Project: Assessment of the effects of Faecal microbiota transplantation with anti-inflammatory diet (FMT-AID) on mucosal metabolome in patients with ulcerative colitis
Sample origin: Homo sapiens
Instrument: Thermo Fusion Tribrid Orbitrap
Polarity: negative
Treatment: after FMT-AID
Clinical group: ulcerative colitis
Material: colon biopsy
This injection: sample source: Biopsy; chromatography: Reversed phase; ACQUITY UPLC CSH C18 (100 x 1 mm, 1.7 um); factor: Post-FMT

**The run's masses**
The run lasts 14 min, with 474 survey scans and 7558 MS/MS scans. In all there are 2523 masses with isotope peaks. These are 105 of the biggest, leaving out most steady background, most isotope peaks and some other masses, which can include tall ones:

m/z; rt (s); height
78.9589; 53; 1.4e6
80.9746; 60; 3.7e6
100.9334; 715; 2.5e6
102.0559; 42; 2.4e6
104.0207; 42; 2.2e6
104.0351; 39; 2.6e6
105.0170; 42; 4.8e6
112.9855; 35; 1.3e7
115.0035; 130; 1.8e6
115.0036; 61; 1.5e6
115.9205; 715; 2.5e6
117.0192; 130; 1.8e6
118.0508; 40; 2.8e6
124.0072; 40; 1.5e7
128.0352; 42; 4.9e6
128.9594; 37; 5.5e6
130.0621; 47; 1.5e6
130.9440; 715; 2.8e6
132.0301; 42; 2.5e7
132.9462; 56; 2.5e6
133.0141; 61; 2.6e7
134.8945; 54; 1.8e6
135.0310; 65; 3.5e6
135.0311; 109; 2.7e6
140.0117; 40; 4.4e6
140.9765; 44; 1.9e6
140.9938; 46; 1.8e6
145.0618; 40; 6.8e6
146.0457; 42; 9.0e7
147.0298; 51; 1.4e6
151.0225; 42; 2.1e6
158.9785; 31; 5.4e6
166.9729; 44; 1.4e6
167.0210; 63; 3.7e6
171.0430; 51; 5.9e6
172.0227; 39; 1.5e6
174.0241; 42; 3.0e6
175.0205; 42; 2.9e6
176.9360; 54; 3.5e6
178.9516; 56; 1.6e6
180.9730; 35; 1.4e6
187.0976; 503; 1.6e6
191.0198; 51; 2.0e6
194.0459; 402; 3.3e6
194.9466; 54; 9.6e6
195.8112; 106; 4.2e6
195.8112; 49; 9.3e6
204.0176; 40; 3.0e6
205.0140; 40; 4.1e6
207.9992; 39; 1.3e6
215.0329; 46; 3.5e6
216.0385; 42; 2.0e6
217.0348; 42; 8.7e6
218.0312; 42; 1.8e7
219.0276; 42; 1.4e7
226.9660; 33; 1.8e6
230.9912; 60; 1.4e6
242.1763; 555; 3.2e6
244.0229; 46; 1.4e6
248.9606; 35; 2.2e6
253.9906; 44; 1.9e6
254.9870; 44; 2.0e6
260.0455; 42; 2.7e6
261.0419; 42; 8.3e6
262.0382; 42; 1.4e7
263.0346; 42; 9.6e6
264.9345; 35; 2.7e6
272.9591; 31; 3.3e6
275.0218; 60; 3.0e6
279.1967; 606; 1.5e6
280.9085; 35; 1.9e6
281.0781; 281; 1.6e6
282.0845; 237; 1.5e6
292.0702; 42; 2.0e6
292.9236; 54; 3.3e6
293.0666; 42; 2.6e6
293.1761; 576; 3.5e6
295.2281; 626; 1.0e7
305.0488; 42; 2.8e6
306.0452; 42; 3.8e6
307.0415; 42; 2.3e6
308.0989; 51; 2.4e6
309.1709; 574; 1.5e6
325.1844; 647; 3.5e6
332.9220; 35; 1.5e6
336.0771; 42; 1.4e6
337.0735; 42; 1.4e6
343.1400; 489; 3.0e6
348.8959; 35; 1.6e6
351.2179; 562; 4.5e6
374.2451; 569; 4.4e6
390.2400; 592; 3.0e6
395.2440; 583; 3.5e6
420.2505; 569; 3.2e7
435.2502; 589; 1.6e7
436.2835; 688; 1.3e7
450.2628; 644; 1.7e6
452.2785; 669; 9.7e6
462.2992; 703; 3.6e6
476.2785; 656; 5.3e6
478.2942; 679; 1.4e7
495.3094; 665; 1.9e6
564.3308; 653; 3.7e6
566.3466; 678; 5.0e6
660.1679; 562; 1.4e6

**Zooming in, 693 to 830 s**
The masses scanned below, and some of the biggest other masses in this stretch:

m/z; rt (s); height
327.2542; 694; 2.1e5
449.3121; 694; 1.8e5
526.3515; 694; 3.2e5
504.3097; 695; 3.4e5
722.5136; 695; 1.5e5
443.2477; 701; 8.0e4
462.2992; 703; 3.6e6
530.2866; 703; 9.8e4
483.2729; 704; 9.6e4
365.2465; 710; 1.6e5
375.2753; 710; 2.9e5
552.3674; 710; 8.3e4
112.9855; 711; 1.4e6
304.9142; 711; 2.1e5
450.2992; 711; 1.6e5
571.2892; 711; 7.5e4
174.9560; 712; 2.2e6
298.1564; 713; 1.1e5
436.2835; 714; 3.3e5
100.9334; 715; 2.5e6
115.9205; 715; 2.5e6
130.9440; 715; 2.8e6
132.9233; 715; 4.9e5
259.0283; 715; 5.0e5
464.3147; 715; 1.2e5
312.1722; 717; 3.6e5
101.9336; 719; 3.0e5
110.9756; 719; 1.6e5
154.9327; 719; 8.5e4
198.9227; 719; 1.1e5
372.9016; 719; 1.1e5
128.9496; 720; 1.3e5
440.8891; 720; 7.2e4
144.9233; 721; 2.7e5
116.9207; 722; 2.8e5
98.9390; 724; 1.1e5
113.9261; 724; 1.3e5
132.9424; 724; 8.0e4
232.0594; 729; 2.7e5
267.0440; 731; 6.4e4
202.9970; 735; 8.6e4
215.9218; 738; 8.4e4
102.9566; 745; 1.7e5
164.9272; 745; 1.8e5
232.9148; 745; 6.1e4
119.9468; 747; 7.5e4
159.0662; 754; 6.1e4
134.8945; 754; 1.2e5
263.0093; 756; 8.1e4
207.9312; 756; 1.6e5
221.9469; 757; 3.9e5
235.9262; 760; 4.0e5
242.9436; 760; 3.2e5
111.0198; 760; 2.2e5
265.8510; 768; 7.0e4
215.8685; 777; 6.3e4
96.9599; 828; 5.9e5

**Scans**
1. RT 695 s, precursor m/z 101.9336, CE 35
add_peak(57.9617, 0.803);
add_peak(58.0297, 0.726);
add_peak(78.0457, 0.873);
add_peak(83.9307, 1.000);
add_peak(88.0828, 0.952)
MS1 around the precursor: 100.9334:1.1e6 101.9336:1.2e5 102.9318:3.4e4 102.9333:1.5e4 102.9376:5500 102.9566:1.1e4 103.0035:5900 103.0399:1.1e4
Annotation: Likely inorganic or metal-containing ion. This scan alone may not settle the call. Confidence 0.78.

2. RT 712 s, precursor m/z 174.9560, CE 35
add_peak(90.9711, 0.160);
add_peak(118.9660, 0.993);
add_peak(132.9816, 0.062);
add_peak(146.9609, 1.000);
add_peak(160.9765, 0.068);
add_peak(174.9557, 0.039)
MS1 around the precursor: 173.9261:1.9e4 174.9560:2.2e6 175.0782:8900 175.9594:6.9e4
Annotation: Likely calcium adduct ion: CaC3H3O6-. Confidence 0.89.

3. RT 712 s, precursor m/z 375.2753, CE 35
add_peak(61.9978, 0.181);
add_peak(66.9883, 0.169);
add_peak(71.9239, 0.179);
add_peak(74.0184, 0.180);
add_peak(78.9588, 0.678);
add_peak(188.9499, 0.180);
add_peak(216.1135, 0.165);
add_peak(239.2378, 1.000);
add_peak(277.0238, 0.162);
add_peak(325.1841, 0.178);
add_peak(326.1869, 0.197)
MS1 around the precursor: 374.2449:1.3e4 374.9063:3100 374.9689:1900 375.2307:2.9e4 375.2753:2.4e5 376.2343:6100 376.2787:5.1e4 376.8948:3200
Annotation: Ion formula C20H39O6-; adduct and structure open. Much of the strong signal is not assigned to this ion.

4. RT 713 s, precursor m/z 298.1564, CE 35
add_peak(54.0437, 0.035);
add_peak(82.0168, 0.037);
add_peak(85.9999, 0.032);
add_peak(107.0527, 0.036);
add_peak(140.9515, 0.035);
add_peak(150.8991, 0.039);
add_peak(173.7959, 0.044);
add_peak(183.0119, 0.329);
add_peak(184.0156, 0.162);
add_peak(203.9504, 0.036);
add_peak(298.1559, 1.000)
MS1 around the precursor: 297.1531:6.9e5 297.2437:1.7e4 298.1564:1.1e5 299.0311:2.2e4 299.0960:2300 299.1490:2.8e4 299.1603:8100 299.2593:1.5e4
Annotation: Ion formula C16H25O3S-; adduct and structure open. What was isolated is the M+1 isotope of that ion.

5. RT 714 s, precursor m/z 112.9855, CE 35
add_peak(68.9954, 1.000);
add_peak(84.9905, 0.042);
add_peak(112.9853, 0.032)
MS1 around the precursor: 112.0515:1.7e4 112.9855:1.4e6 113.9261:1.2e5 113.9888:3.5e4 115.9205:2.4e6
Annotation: [M-H]- of C2HF3O2, probably Trifluoroacetic acid, O=C(O)C(F)(F)F. Confidence 0.81. Class: Carboxylic acids and derivatives.
Peak assignments:
112.9853 C2F3O2- (precursor)
84.9905 CF3O- (loss of CO)
68.9954 CF3- (loss of CO2)
Candidates for C2HF3O2 [M-H]-, with the chance of each:
Trifluoroacetic acid, O=C(O)C(F)(F)F: 81%
not listed: 19%

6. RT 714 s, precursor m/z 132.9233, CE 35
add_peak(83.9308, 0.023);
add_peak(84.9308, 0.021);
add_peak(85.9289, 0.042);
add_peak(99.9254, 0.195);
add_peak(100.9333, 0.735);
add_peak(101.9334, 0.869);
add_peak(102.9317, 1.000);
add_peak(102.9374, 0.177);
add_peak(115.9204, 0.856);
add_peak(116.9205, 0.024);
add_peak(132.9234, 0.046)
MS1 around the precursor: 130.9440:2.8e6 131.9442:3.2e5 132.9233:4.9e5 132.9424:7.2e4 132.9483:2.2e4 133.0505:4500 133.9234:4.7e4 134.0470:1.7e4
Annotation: Likely inorganic or metal-containing ion. Confidence 0.80.

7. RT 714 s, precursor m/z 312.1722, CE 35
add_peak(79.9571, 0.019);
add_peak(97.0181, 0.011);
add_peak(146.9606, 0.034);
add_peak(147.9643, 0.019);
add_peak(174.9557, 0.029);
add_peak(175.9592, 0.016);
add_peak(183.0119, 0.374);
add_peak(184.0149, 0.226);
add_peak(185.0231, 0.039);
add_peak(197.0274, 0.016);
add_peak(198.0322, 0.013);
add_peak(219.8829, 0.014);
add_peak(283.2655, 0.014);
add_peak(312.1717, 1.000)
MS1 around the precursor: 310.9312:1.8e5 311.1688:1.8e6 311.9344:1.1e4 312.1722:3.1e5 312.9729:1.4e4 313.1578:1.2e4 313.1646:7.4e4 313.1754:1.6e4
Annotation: C17H27O3S-; most likely C17H28O3S as [M-H]-. No structure assigned. Confidence 0.93. Class: Benzene and substituted derivatives. What was isolated is the M+1 isotope of that ion.

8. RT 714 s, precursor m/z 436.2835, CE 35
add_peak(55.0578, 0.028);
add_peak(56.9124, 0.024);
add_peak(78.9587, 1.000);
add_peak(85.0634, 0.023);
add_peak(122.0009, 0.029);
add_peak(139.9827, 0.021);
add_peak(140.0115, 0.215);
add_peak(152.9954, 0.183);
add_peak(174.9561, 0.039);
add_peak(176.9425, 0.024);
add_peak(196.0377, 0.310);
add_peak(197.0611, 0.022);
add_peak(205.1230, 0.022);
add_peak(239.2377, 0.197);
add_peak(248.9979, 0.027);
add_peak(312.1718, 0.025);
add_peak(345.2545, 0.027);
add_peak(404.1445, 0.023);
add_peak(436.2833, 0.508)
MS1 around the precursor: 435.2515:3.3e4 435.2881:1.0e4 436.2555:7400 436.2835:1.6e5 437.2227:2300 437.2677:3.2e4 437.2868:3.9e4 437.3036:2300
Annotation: Tentatively the lipid LPE O-16:1 (C21H44NO6P, [M-H]-). Confidence 0.51.
Peak assignments:
436.2833 C21H43NO6P- (precursor)
239.2377 C16H31O-
196.0377 C5H11NO5P-
152.9954 C3H6O5P-
140.0115 C2H7NO4P-
78.9587 O3P-

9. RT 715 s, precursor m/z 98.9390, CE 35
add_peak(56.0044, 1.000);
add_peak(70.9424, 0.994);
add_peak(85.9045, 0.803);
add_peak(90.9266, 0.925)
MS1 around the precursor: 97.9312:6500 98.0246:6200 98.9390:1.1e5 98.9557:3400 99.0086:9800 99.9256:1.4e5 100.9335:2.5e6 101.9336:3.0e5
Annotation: Likely inorganic or metal-containing ion. Confidence 0.65.

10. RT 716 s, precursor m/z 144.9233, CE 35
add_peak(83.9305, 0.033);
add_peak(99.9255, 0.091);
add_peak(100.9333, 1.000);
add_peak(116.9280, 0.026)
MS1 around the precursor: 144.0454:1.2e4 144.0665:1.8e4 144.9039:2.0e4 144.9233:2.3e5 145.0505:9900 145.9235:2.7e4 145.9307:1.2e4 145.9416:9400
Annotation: Likely inorganic or metal-containing ion. Confidence 0.80.

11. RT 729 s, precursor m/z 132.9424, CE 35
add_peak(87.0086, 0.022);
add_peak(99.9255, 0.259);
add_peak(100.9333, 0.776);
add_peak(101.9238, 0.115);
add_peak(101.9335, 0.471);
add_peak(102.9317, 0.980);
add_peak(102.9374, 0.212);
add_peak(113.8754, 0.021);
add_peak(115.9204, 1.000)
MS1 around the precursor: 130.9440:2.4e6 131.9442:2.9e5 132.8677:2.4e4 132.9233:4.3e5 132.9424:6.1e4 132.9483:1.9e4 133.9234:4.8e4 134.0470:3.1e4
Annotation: Likely inorganic or metal-containing ion. Confidence 0.80. The spectrum may be mixed.

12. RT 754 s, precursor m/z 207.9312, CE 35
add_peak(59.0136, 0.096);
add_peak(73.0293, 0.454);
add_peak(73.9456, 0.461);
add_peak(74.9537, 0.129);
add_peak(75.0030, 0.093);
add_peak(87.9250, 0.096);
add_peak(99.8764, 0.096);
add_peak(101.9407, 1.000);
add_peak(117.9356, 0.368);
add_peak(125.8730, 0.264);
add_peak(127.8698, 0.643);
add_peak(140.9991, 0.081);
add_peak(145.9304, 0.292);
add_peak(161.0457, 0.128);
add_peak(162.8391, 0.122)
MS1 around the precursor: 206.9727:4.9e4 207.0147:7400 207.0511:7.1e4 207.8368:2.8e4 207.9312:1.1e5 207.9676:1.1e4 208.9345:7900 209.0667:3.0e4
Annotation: Likely inorganic or metal-containing ion. Confidence 0.80.

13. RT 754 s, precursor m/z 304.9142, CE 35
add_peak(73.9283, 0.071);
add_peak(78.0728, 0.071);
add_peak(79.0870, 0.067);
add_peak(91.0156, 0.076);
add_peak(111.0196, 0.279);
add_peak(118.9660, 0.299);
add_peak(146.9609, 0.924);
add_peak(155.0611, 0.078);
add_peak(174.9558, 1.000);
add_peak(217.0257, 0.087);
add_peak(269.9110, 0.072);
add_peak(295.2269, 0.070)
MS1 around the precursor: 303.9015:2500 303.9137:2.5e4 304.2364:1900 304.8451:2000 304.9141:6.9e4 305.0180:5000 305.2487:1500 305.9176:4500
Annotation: Likely inorganic or metal-containing ion. Confidence 0.80.

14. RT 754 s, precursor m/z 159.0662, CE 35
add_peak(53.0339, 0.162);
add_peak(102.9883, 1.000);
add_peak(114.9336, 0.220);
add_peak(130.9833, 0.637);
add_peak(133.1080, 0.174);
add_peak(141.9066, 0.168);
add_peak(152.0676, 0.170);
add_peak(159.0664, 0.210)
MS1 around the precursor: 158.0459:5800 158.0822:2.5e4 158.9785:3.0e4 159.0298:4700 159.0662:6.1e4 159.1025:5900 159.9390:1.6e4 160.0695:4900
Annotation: Best ion formula, uncertain: C7H11O4-. This scan alone may not settle the call. Much of the strong signal is not assigned to this ion.

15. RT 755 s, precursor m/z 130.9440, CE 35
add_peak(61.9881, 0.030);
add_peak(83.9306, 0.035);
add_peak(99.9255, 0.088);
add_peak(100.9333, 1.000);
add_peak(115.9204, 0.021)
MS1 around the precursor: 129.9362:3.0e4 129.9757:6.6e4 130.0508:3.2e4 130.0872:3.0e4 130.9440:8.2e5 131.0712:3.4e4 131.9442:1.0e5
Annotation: Likely inorganic or metal-containing ion. Confidence 0.80.

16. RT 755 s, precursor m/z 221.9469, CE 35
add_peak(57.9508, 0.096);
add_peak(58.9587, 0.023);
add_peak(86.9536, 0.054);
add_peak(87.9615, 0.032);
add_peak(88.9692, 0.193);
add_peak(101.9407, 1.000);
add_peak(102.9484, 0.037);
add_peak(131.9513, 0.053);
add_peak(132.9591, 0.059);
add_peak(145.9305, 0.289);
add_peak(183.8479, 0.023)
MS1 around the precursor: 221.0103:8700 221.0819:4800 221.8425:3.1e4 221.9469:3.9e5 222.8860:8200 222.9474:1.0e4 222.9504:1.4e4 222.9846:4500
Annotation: Likely inorganic or metal-containing ion. Confidence 0.80.

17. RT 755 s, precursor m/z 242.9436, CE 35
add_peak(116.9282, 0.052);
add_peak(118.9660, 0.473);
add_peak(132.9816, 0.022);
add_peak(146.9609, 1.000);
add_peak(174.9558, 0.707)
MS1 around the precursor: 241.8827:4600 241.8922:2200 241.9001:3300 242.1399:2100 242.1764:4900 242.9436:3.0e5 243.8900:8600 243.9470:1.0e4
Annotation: Likely inorganic or metal-containing ion. This scan alone may not settle the call. Confidence 0.78.

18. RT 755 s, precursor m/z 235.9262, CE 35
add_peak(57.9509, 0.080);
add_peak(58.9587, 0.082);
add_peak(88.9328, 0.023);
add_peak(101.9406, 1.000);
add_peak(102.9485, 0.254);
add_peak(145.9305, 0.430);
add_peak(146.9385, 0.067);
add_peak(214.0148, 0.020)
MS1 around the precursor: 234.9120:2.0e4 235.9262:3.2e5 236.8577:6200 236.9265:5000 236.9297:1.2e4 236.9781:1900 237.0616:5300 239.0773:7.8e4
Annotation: Likely inorganic or metal-containing ion. Confidence 0.80.

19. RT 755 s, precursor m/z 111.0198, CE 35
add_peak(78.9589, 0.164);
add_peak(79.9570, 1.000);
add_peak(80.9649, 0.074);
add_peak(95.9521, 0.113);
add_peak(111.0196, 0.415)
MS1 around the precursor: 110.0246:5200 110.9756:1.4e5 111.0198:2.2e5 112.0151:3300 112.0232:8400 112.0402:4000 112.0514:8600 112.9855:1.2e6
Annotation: Likely inorganic or metal-containing ion. Confidence 0.80.

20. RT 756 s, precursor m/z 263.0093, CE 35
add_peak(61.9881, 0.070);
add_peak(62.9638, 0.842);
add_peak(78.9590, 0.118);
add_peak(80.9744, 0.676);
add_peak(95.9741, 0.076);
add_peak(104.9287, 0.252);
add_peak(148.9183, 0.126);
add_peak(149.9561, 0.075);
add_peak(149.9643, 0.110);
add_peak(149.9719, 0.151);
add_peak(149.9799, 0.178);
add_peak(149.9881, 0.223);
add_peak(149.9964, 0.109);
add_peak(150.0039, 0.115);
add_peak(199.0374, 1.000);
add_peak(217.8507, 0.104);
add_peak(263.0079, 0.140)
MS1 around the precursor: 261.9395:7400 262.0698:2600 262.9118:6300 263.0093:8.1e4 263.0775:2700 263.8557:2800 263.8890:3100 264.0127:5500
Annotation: C5H13O8P2-; most likely C5H14O8P2 as [M-H]-. No structure assigned.

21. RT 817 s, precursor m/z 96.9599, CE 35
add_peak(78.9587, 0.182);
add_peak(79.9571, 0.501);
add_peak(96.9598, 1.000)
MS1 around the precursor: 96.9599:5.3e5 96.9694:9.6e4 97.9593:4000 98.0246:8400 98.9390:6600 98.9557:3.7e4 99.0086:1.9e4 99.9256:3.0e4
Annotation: Likely inorganic or metal-containing ion. Confidence 0.65.

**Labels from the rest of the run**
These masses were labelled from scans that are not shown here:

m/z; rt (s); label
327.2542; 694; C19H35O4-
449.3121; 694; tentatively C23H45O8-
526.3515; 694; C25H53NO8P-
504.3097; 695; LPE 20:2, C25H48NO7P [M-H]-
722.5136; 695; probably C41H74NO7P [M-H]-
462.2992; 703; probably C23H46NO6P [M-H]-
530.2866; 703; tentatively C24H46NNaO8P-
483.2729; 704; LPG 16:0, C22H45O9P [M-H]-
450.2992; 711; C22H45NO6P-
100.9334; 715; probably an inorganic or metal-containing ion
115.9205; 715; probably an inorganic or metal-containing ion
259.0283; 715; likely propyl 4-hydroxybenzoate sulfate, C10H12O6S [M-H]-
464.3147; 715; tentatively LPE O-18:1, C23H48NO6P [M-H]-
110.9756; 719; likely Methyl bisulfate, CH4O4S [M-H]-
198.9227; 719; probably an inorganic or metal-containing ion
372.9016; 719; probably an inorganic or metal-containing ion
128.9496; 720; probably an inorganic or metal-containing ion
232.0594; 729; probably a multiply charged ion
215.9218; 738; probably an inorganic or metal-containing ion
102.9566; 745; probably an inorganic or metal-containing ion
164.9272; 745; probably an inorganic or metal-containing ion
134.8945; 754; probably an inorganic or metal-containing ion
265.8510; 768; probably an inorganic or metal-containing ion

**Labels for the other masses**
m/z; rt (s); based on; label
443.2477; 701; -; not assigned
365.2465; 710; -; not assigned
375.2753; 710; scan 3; probably C20H39O6- (the spectrum may be mixed)
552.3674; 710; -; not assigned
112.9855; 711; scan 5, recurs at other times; likely Trifluoroacetic acid, C2HF3O2 [M-H]-, usually a lab contaminant (perhaps background, or a peak's tail)
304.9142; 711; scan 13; probably an inorganic or metal-containing ion
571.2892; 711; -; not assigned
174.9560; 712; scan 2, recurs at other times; probably a calcium adduct ion (perhaps background, or a peak's tail)
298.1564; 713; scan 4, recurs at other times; perhaps an isotope peak of C16H25O3S- (perhaps background, or a peak's tail)
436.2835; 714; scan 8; tentatively LPE O-16:1, C21H44NO6P [M-H]-
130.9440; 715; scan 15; probably an inorganic or metal-containing ion
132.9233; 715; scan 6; probably an inorganic or metal-containing ion
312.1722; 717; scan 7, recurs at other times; perhaps an isotope peak of C17H27O3S- (perhaps background, or a peak's tail)
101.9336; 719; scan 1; probably an inorganic or metal-containing ion
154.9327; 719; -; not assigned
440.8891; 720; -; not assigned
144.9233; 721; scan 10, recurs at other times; probably an inorganic or metal-containing ion (perhaps background, or a peak's tail)
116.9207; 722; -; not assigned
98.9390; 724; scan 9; probably an inorganic or metal-containing ion
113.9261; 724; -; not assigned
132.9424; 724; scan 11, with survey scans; probably an isotope peak of 130.9440
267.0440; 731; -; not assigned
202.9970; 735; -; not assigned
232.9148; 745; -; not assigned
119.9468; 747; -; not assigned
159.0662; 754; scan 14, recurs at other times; tentatively C7H11O4- (the spectrum may be mixed) (perhaps background, or a peak's tail)
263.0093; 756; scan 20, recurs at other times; probably C5H14O8P2 [M-H]- (perhaps background, or a peak's tail)
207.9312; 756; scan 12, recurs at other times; probably an inorganic or metal-containing ion (perhaps background, or a peak's tail)
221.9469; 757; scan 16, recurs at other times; probably an inorganic or metal-containing ion (perhaps background, or a peak's tail)
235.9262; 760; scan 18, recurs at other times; probably an inorganic or metal-containing ion (perhaps background, or a peak's tail)
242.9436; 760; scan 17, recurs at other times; probably an inorganic or metal-containing ion (perhaps background, or a peak's tail)
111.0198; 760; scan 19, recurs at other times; probably an inorganic or metal-containing ion (perhaps background, or a peak's tail)
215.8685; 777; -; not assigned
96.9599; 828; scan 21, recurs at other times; probably an inorganic or metal-containing ion (perhaps background, or a peak's tail)